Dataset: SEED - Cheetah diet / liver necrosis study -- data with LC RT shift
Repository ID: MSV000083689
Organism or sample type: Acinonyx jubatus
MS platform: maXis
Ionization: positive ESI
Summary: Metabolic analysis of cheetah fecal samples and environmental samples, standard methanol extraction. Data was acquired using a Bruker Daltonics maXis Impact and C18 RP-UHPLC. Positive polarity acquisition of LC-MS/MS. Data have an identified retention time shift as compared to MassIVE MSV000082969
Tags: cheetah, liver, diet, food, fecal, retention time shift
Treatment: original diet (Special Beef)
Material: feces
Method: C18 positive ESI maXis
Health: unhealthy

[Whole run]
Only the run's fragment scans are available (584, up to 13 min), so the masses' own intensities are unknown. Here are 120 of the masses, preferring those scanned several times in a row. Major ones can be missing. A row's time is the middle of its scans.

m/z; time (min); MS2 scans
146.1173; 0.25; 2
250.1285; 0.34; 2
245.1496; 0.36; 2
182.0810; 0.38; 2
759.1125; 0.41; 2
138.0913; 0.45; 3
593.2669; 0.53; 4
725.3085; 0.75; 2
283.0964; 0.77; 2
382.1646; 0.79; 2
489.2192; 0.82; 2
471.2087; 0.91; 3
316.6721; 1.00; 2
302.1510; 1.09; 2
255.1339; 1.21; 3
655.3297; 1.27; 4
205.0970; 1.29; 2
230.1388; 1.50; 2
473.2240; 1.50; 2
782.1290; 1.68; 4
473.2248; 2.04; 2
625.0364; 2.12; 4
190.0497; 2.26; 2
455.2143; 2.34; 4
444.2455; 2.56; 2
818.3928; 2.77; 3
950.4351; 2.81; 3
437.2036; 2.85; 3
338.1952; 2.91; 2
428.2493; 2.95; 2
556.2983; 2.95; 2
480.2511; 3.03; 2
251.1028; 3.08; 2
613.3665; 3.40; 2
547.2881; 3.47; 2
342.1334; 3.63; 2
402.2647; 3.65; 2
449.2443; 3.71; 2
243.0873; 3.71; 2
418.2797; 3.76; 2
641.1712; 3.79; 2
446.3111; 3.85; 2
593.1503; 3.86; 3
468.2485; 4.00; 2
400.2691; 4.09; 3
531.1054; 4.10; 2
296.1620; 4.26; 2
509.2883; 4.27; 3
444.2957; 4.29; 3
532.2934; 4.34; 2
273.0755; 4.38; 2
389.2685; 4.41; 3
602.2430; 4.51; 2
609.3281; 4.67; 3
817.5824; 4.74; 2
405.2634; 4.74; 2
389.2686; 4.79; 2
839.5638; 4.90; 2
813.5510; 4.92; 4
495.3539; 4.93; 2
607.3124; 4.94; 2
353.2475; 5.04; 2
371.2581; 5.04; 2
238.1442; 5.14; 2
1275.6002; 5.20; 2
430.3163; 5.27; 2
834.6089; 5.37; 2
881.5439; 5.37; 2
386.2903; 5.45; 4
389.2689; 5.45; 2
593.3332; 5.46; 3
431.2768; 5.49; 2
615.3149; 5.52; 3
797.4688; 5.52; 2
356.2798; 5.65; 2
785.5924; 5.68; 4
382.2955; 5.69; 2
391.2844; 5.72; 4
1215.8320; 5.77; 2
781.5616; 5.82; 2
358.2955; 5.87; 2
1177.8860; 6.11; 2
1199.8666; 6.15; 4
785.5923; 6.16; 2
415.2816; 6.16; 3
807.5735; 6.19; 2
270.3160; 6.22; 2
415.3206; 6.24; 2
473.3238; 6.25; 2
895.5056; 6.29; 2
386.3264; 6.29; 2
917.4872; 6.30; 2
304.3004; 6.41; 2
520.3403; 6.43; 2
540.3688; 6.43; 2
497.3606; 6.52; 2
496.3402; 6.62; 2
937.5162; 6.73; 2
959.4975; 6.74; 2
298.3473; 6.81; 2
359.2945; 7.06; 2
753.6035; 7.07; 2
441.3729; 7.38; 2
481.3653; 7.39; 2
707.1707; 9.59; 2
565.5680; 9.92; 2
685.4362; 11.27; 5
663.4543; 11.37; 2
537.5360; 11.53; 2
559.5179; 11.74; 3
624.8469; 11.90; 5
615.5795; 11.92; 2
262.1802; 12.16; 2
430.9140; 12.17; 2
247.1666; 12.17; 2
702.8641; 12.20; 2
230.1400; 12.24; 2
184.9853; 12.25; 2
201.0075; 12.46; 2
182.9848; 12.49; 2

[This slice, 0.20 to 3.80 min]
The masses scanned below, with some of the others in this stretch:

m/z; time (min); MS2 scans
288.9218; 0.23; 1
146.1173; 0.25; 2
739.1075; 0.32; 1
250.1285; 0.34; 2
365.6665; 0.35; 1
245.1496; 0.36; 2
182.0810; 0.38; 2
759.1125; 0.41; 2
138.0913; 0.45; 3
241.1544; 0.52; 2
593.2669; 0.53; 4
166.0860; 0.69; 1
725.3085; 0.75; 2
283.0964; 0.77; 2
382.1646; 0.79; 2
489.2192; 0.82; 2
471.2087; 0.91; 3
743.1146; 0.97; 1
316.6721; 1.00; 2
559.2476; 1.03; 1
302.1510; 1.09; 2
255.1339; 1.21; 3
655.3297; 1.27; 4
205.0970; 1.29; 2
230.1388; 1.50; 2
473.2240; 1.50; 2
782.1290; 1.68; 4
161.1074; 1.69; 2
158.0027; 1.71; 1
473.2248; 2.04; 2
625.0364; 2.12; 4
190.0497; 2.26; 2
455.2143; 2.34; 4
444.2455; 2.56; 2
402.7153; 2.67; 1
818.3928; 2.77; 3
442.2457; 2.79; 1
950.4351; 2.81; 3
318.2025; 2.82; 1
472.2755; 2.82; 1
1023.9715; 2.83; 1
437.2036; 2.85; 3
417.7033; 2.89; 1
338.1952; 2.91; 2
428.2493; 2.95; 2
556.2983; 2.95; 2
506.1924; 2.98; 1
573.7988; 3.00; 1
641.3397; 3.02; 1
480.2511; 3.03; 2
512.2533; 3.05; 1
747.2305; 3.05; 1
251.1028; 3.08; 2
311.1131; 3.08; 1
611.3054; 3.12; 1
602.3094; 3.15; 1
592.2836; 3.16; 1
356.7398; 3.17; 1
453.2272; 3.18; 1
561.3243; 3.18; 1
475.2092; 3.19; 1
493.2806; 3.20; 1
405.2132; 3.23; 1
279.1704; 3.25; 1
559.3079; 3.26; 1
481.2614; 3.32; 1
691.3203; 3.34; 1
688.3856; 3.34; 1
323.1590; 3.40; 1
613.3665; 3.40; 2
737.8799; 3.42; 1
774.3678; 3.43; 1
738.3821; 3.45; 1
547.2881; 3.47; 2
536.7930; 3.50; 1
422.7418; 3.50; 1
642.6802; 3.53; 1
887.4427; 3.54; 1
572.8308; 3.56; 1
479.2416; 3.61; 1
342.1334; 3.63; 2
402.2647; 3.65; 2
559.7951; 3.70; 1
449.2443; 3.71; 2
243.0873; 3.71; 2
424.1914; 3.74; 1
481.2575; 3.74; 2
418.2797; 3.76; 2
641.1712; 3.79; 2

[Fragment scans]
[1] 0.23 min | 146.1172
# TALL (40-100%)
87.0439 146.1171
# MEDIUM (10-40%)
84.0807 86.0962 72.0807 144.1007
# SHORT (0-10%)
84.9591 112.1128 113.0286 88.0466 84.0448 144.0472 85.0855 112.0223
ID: Tentatively Acetylcholine, CC(=O)OCC[N+](C)(C)C (C7H16NO2, [M]+). (p = 0.56).
Peak formulas, by exact mass:
  m/z 146.1171 C7H16NO2+ precursor
  m/z 87.0439 C4H7O2+ (loss of C3H9N)
  m/z 86.0962 C5H12N+ (loss of C2H4O2)
  m/z 84.0807 C5H10N+ (loss of C2H6O2)
  m/z 84.0448 C4H6NO+
  m/z 72.0807 C4H10N+ (loss of C3H6O2)
Structure candidates for C7H16NO2 [M]+, most likely first:
  Acetylcholine, CC(=O)OCC[N+](C)(C)C: 0.56
  Deoxycarnitine, C[N+](C)(C)CCCC(=O)O: 0.09
  not listed: 0.35

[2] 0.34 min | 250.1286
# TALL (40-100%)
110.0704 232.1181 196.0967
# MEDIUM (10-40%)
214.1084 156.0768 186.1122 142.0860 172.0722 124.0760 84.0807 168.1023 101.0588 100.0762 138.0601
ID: Ion formula C10H20NO6+; adduct and structure open. A better scan would help confirm this.

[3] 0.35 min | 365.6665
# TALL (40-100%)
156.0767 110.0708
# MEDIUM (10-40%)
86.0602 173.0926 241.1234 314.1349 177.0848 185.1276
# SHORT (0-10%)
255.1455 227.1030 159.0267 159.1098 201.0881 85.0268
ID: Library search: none. No formula scored well. Low-mass fragments fit 156.0767 C6H10N3O2+, 110.0708 C5H8N3+, 86.0602 C4H8NO+. Often a marker: 110.0708 (histidine immonium); isomers are possible.

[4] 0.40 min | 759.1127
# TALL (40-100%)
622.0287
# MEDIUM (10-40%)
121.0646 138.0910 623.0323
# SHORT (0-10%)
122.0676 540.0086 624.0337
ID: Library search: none. No formula scored well. Low-mass fragments fit 138.0910 C8H12NO+, 121.0646 C8H9O+.

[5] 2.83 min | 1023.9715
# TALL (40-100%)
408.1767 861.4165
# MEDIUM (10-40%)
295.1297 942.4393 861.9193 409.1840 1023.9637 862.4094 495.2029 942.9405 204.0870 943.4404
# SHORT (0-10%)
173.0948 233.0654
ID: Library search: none. No formula scored well. Losses from the precursor: C6H10O5 to 861.9193.

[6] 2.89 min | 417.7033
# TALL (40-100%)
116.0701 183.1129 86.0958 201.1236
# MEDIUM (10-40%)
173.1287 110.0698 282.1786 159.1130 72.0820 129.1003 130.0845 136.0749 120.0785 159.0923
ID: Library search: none. No formula scored well. Low-mass fragments fit 173.1287 C8H17N2O2+, 159.1130 C7H15N2O2+, 116.0701 C5H10NO2+, 86.0958 C5H12N+. Often a marker: 86.0958 (leucine or isoleucine immonium); isomers are possible.

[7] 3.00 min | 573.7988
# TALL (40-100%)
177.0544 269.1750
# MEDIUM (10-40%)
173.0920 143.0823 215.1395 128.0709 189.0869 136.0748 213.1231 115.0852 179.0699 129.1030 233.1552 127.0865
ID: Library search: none. No formula scored well. Low-mass fragments fit 173.0920 C7H13N2O3+, 128.0709 C6H10NO2+, 127.0865 C6H11N2O+.

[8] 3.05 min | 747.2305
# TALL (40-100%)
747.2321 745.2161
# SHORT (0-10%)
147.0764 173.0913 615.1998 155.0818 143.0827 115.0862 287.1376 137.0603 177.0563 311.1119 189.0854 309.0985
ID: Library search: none. No formula scored well. Low-mass fragments fit 173.0913 C7H13N2O3+, 155.0818 C7H11N2O2+, 147.0764 C5H11N2O3+, 115.0862 C5H11N2O+.

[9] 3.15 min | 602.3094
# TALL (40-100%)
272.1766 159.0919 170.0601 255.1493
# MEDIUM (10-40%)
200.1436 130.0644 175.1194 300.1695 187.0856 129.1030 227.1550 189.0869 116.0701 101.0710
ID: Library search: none. No formula scored well. Low-mass fragments fit 159.0919 C10H11N2+, 130.0644 C9H8N+, 116.0701 C5H10NO2+, 101.0710 C4H9N2O+. Often a marker: 159.0919 (tryptophan immonium), 130.0644 (indole methylene); isomers are possible.

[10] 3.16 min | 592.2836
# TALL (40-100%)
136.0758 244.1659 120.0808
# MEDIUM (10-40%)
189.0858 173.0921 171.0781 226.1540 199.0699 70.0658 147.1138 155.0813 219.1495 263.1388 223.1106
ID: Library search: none. No formula scored well. Low-mass fragments fit 173.0921 C7H13N2O3+, 155.0813 C7H11N2O2+, 136.0758 C8H10NO+, 120.0808 C8H10N+. Often a marker: 136.0758 (tyrosine immonium), 120.0808 (phenylalanine immonium); isomers are possible.

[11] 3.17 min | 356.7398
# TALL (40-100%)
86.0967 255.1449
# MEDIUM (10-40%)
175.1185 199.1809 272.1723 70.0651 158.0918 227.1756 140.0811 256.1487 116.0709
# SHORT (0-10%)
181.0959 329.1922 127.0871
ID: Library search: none. No formula scored well. Low-mass fragments fit 140.0811 C6H10N3O+, 127.0871 C6H11N2O+, 116.0709 C5H10NO2+, 86.0967 C5H12N+, 70.0651 C4H8N+. Often a marker: 86.0967 (leucine or isoleucine immonium), 70.0651 (proline immonium); isomers are possible.

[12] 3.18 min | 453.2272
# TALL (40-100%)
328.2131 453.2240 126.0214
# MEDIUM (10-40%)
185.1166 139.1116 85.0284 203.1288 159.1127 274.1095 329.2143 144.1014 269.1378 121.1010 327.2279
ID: C19H37N2O8S+; most likely C19H36N2O8S as [M+H]+. No structure assigned. (p = 0.89).
Peak formulas, by exact mass:
  m/z 453.2240 C19H37N2O8S+ precursor
  m/z 327.2279 C17H31N2O4+ (loss of C2H6O4S)
  m/z 274.1095 C12H20NO4S+ (loss of C7H17NO4)
  m/z 269.1378 C14H21O5+
  m/z 185.1166 C10H17O3+
  m/z 159.1127 C7H15N2O2+
  m/z 144.1014 C7H14NO2+
  m/z 139.1116 C9H15O+
  m/z 126.0214 C2H8NO3S+
  m/z 121.1010 C9H13+
  m/z 85.0284 C4H5O2+
Structure candidates for C19H36N2O8S [M+H]+, most likely first:
  C[N+](C)(C)CC(CC(=O)[O-])OC(=O)CCCCCCCCC(=O)NCCS(=O)(=O)O (in silico): 0.21
  not listed: 0.79

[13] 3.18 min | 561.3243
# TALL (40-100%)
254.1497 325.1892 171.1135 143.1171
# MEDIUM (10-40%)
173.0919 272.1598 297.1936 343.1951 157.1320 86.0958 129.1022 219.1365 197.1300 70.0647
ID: Tentative composition C24H45N6O9+. (p = 0.69).
Peak formulas, by exact mass:
  m/z 343.1951 C14H31O9+
  m/z 325.1892 C17H27NO5+•
  m/z 272.1598 C12H22N3O4+
  m/z 254.1497 C12H20N3O3+
  m/z 219.1365 C12H17N3O+•
  m/z 173.0919 C7H13N2O3+
  m/z 171.1135 C8H15N2O2+
  m/z 143.1171 C7H15N2O+
  m/z 129.1022 C6H13N2O+
  m/z 86.0958 C5H12N+
  m/z 70.0647 C4H8N+

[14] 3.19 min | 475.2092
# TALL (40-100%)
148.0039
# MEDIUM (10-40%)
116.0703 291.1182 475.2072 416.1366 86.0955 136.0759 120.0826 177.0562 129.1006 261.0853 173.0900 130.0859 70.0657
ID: Comes out with scan 12, and the two masses fit one molecule, C19H36N2O8S, as [M+H]+ there and [M+Na]+ here. The ion is then C19H36N2NaO8S+.
Peak formulas, by exact mass:
  m/z 475.2072 C19H36N2NaO8S+ precursor
  m/z 291.1182 C11H19N2O7+ (loss of C8H17NaOS)
  m/z 177.0562 C13H7N+•
  m/z 173.0900 C5H14N2NaO3+
  m/z 148.0039 C2H7NNaO3S+
  m/z 136.0759 C8H10NO+
  m/z 130.0859 C6H12NO2+
  m/z 116.0703 C5H10NO2+
  m/z 86.0955 C5H12N+
  m/z 70.0657 C4H8N+
Structure candidates for C19H36N2O8S [M+Na]+, most likely first:
  C[N+](C)(C)CC(CC(=O)[O-])OC(=O)CCCCCCCCC(=O)NCCS(=O)(=O)O (in silico): 0.16
  not listed: 0.84

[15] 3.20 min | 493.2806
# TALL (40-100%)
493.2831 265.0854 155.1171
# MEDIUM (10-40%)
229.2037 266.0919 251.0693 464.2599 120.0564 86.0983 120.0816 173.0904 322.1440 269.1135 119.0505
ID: C28H37N4O4+; most likely C28H36N4O4 as [M+H]+. No structure assigned. (p = 0.89).
Peak formulas, by exact mass:
  m/z 493.2831 C28H37N4O4+ precursor
  m/z 322.1440 C20H20NO3+ (loss of C8H17N3O)
  m/z 266.0919 C15H12N3O2+
  m/z 265.0854 C17H13O3+
  m/z 251.0693 C16H11O3+
  m/z 155.1171 C8H15N2O+
  m/z 120.0816 C8H10N+
  m/z 120.0564 C6H6N3+
Structure candidates for C28H36N4O4 [M+H]+, most likely first:
  O=C1C2c3cc(ccc3OC2c2ccc(O)cc2)C2CC(O)=NCCCN1CCCCNCCCN2: 0.27
  O=C1CC2NCCCNCCCCN(CCCN1)C(=O)C=Cc1ccc(O)c(c1)Oc1ccc2cc1: 0.15
  O=C1CC2NCCCNCCCCN(CCCN1)C(=O)C1c3c(cccc32)OC1c1ccc(O)cc1: 0.14
  not listed: 0.44

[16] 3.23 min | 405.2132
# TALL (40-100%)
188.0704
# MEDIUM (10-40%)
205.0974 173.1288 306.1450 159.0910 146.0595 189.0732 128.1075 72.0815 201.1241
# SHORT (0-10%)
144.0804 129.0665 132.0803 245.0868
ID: Likely CC(C)C(N)C(=O)NC(C(=O)NC(Cc1c[nH]c2ccccc12)C(=O)O)C(C)O or a close isomer (C20H28N4O5, [M+H]+). (p = 0.72). Likely class: Polypeptides.
Peak formulas, by exact mass:
  m/z 306.1450 C15H20N3O4+ (loss of C5H9NO)
  m/z 245.0868 C8H13N4O5+ (loss of C12H16)
  m/z 205.0974 C11H13N2O2+
  m/z 201.1241 C9H17N2O3+
  m/z 188.0704 C11H10NO2+
  m/z 173.1288 C8H17N2O2+
  m/z 159.0910 C10H11N2+
  m/z 146.0595 C9H8NO+
  m/z 144.0804 C10H10N+
  m/z 132.0803 C9H10N+
  m/z 129.0665 C5H9N2O2+
  m/z 128.1075 C7H14NO+
  m/z 72.0815 C4H10N+

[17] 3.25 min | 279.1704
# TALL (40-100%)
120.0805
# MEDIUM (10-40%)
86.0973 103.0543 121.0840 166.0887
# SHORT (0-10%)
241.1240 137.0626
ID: [M+H]+ of C15H22N2O3; a weak lead is 2-[[(2S)-2-amino-3-phenylpropanoyl]amino]hexanoic acid, CCCCC(NC(=O)C(N)Cc1ccccc1)C(=O)O or something close to it. (p = 0.52). Likely class: Carboxylic acids and derivatives. A better scan would help confirm this.
Peak formulas, by exact mass:
  m/z 120.0805 C8H10N+ (loss of C7H13NO3)
  m/z 103.0543 C8H7+ (loss of C7H16N2O3)
  m/z 86.0973 C5H12N+ (loss of C10H11NO3)

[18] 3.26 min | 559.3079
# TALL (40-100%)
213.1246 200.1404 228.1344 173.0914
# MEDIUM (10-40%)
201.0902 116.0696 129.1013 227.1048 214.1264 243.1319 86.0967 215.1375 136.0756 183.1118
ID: C24H43N6O9+; most likely C24H42N6O9 as [M+H]+. No structure assigned. (p = 0.83).
Peak formulas, by exact mass:
  m/z 243.1319 C9H17N5O3+•
  m/z 228.1344 C10H18N3O3+
  m/z 227.1048 C13H13N3O+•
  m/z 201.0902 C13H13O2+
  m/z 183.1118 C9H15N2O2+
  m/z 173.0914 C7H13N2O3+
  m/z 136.0756 C8H10NO+
  m/z 129.1013 C6H13N2O+
  m/z 116.0696 C5H10NO2+
  m/z 86.0967 C5H12N+

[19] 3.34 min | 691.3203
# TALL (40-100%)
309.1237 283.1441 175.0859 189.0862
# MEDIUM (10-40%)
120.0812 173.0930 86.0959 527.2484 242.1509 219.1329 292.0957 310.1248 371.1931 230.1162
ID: Tentative composition C33H47N4O12+. A better scan would help confirm this. (p = 0.63).
Peak formulas, by exact mass:
  m/z 371.1931 C16H27N4O6+
  m/z 309.1237 C18H17N2O3+
  m/z 292.0957 C18H14NO3+
  m/z 283.1441 C17H19N2O2+
  m/z 230.1162 C12H14N4O+•
  m/z 219.1329 C9H19N2O4+
  m/z 189.0862 C7H13N2O4+
  m/z 175.0859 C10H11N2O+
  m/z 120.0812 C8H10N+
  m/z 86.0959 C5H12N+

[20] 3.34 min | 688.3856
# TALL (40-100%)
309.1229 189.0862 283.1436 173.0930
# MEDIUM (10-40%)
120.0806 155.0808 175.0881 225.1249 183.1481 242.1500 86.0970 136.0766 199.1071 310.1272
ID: C30H54N7O11+; most likely C30H53N7O11 as [M+H]+. No structure assigned. A better scan would help confirm this. (p = 0.80).
Peak formulas, by exact mass:
  m/z 309.1229 C18H17N2O3+
  m/z 283.1436 C17H19N2O2+
  m/z 242.1500 C11H20N3O3+
  m/z 225.1249 C14H15N3+•
  m/z 199.1071 C9H15N2O3+
  m/z 189.0862 C7H13N2O4+
  m/z 183.1481 C10H19N2O+
  m/z 155.0808 C7H11N2O2+
  m/z 120.0806 C8H10N+
  m/z 86.0970 C5H12N+

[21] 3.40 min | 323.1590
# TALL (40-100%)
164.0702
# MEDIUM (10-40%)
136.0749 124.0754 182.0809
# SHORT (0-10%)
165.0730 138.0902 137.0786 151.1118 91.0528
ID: Tentative composition C16H23N2O5+. (p = 0.51).
Peak formulas, by exact mass:
  m/z 182.0809 C9H12NO3+ (loss of C7H11NO2)
  m/z 164.0702 C9H10NO2+ (loss of C7H13NO3)
  m/z 136.0749 C8H10NO+ (loss of C8H13NO4)
  m/z 124.0754 C7H10NO+ (loss of C9H13NO4)

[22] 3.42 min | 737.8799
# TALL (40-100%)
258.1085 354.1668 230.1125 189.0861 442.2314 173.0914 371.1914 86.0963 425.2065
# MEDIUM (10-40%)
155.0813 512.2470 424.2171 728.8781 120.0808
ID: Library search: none. No formula scored well. Low-mass fragments fit 173.0914 C7H13N2O3+, 155.0813 C7H11N2O2+, 120.0808 C8H10N+, 86.0963 C5H12N+. Often a marker: 120.0808 (phenylalanine immonium), 86.0963 (leucine or isoleucine immonium); isomers are possible.

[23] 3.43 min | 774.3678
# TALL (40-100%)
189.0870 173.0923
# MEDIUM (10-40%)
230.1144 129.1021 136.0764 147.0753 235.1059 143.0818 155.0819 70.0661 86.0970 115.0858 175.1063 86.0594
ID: C36H52N7O12+; most likely C36H51N7O12 as [M+H]+. No structure assigned. A better scan would help confirm this. (p = 0.73).
Peak formulas, by exact mass:
  m/z 235.1059 C10H13N5O2+•
  m/z 230.1144 C10H12N7+
  m/z 189.0870 C7H13N2O4+
  m/z 173.0923 C7H13N2O3+
  m/z 155.0819 C7H11N2O2+
  m/z 143.0818 C6H11N2O2+
  m/z 136.0764 C8H10NO+
  m/z 129.1021 C6H13N2O+
  m/z 115.0858 C5H11N2O+
  m/z 86.0970 C5H12N+
  m/z 86.0594 C4H8NO+

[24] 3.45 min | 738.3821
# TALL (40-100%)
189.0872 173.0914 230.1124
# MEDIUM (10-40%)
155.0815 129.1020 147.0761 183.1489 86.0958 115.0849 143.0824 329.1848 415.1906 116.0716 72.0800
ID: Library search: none. No formula scored well. Low-mass fragments fit 173.0914 C7H13N2O3+, 155.0815 C7H11N2O2+, 147.0761 C5H11N2O3+, 129.1020 C6H13N2O+, 86.0958 C5H12N+. Often a marker: 86.0958 (leucine or isoleucine immonium); isomers are possible.

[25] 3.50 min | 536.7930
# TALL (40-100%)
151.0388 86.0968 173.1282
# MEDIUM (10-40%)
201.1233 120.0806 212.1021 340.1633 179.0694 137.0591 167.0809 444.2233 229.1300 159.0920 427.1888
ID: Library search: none. No formula scored well. Low-mass fragments fit 173.1282 C8H17N2O2+, 159.0920 C10H11N2+, 120.0806 C8H10N+, 86.0968 C5H12N+. Often a marker: 120.0806 (phenylalanine immonium), 86.0968 (leucine or isoleucine immonium); isomers are possible.

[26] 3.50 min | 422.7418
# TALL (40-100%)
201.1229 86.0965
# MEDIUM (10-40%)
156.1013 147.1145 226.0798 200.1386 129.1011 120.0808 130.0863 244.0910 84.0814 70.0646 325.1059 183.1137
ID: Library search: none. No formula scored well. Low-mass fragments fit 130.0863 C6H12NO2+, 120.0808 C8H10N+, 86.0965 C5H12N+, 70.0646 C4H8N+. Often a marker: 120.0808 (phenylalanine immonium), 86.0965 (leucine or isoleucine immonium); isomers are possible.

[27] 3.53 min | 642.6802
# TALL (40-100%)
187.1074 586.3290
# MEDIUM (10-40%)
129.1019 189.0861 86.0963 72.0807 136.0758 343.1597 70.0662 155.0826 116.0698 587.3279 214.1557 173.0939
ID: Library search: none. No formula scored well. Low-mass fragments fit 136.0758 C8H10NO+, 129.1019 C6H13N2O+, 116.0698 C5H10NO2+, 86.0963 C5H12N+, 72.0807 C4H10N+. Often a marker: 136.0758 (tyrosine immonium), 86.0963 (leucine or isoleucine immonium); isomers are possible.

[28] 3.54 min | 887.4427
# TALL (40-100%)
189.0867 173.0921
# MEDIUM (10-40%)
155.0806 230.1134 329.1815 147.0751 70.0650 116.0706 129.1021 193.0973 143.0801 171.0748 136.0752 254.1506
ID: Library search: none. No formula scored well. Low-mass fragments fit 173.0921 C7H13N2O3+, 129.1021 C6H13N2O+, 116.0706 C5H10NO2+, 70.0650 C4H8N+. Often a marker: 70.0650 (proline immonium); isomers are possible.

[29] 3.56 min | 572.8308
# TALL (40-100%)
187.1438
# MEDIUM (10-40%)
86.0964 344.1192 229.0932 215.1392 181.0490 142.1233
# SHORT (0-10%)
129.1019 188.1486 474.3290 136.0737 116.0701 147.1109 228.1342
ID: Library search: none. No formula scored well. Low-mass fragments fit 129.1019 C6H13N2O+, 116.0701 C5H10NO2+, 86.0964 C5H12N+.

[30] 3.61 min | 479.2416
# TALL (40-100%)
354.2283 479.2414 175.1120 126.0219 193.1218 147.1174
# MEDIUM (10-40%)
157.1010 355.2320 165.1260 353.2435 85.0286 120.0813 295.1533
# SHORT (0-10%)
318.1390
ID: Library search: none. No formula scored well. Low-mass fragments fit 157.1010 C12H13+, 85.0286 C4H5O2+.

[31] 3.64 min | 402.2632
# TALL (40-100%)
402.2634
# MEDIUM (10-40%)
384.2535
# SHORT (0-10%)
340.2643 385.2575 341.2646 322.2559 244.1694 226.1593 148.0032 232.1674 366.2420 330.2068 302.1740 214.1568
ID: C24H36NO4+; most likely C24H35NO4 as [M+H]+. No structure assigned. (p = 0.87).
Peak formulas, by exact mass:
  m/z 402.2634 C24H36NO4+ precursor
  m/z 384.2535 C24H34NO3+ (loss of H2O)
  m/z 366.2420 C24H32NO2+ (loss of 2 H2O)
  m/z 340.2643 C23H34NO+ (loss of CH2O3)
  m/z 330.2068 C20H28NO3+ (loss of C4H8O)
  m/z 302.1740 C18H24NO3+ (loss of C6H12O)
  m/z 244.1694 C16H22NO+ (loss of C8H14O3)
  m/z 226.1593 C16H20N+ (loss of C8H16O4)

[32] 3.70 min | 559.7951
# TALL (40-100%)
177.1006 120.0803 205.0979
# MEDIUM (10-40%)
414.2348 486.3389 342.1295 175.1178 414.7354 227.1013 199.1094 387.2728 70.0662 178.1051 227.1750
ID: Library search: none. No formula scored well. Low-mass fragments fit 120.0803 C8H10N+. Often a marker: 120.0803 (phenylalanine immonium); isomers are possible.

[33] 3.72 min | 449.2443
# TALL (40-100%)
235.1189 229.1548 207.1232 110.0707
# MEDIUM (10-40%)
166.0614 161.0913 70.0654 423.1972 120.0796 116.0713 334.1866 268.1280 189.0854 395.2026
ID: Reads as magnesium adduct ion (MgC17H37N4O8+). (p = 0.81)

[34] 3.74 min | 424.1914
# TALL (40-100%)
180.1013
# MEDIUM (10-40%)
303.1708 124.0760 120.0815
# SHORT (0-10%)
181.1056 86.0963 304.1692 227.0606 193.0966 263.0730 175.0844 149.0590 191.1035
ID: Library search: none. No formula scored well. Low-mass fragments fit 124.0760 C7H10NO+, 86.0963 C5H12N+.

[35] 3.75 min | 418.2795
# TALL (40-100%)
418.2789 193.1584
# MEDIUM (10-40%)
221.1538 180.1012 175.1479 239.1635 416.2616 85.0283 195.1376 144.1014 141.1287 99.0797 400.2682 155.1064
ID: C21H40NO7+; most likely C21H39NO7 as [M+H]+. No structure assigned. (p = 0.78).
Peak formulas, by exact mass:
  m/z 418.2789 C21H40NO7+ precursor
  m/z 400.2682 C21H38NO6+ (loss of H2O)
  m/z 239.1635 C14H23O3+ (loss of C7H17NO4)
  m/z 221.1538 C14H21O2+
  m/z 195.1376 C12H19O2+
  m/z 193.1584 C13H21O+
  m/z 180.1012 C10H14NO2+
  m/z 175.1479 C13H19+
  m/z 155.1064 C9H15O2+
  m/z 144.1014 C7H14NO2+
  m/z 99.0797 C6H11O+
  m/z 85.0283 C4H5O2+

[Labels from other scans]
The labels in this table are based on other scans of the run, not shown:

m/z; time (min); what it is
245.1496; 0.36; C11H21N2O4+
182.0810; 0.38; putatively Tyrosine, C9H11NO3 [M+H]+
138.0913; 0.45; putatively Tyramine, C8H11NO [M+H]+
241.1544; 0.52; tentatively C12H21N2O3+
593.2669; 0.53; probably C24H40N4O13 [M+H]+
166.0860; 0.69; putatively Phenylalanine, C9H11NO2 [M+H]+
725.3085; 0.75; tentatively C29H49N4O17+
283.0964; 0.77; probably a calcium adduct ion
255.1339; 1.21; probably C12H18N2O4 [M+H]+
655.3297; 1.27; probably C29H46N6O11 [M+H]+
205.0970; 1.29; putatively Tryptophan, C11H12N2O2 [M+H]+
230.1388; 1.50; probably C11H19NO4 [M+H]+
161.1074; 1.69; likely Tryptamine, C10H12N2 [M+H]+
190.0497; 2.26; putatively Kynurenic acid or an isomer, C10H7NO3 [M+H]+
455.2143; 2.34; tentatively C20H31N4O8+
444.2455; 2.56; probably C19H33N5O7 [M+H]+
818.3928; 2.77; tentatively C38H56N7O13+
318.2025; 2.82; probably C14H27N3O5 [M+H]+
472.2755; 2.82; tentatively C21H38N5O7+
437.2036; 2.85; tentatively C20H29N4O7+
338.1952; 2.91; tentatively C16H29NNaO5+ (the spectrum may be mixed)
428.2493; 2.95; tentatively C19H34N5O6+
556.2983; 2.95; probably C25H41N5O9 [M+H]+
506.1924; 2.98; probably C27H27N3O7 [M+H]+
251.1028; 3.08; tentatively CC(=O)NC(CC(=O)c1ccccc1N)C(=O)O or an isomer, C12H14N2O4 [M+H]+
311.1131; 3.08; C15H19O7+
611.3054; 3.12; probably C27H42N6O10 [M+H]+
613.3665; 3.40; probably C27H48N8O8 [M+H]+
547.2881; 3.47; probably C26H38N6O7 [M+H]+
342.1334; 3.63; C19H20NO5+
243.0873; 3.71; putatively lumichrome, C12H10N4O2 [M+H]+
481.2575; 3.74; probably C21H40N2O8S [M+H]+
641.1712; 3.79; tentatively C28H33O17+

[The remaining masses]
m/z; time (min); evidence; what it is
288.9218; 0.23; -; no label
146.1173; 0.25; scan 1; tentatively Acetylcholine, C7H16NO2 [M]+
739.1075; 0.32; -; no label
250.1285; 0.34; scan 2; probably C10H20NO6+
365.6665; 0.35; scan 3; no label
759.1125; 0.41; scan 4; no label
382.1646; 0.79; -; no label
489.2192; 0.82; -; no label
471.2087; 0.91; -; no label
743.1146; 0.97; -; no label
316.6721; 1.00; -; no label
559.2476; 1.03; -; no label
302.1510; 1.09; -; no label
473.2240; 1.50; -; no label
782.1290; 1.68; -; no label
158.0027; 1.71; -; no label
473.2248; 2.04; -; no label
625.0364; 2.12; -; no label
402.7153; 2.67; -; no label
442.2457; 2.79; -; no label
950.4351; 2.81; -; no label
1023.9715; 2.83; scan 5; no label
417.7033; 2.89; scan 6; no label
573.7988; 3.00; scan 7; no label
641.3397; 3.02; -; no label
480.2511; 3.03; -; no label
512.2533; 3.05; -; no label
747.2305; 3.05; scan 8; no label
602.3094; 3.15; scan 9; no label
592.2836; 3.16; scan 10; no label
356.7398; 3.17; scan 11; no label
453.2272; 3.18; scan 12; probably C19H36N2O8S [M+H]+
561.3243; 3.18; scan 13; tentatively C24H45N6O9+
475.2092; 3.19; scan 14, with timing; probably [M+Na]+ of the molecule that gives 453.2272 (C19H36N2O8S)
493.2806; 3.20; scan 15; probably C28H36N4O4 [M+H]+
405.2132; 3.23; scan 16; likely CC(C)C(N)C(=O)NC(C(=O)NC(Cc1c[nH]c2ccccc12)C(=O)O)C(C)O or an isomer, C20H28N4O5 [M+H]+
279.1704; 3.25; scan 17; tentatively 2-[[(2S)-2-amino-3-phenylpropanoyl]amino]hexanoic acid or an isomer, C15H22N2O3 [M+H]+
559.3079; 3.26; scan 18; probably C24H42N6O9 [M+H]+
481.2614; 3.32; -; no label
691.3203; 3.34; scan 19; tentatively C33H47N4O12+
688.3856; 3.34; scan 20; probably C30H53N7O11 [M+H]+
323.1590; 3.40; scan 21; tentatively C16H23N2O5+
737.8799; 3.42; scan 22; no label
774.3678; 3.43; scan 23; probably C36H51N7O12 [M+H]+
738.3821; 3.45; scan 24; no label
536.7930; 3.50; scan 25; no label
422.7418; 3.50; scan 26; no label
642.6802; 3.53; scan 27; no label
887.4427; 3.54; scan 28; no label
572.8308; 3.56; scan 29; no label
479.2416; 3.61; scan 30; no label
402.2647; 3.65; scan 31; probably C24H35NO4 [M+H]+
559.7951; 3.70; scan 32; no label
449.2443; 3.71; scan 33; probably a magnesium adduct ion
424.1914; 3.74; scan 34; no label
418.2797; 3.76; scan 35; probably C21H39NO7 [M+H]+

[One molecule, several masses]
- At 3.18 min, 2 masses probably come from one molecule, C19H36N2O8S: 453.2272 [M+H]+ and 475.2092 [M+Na]+.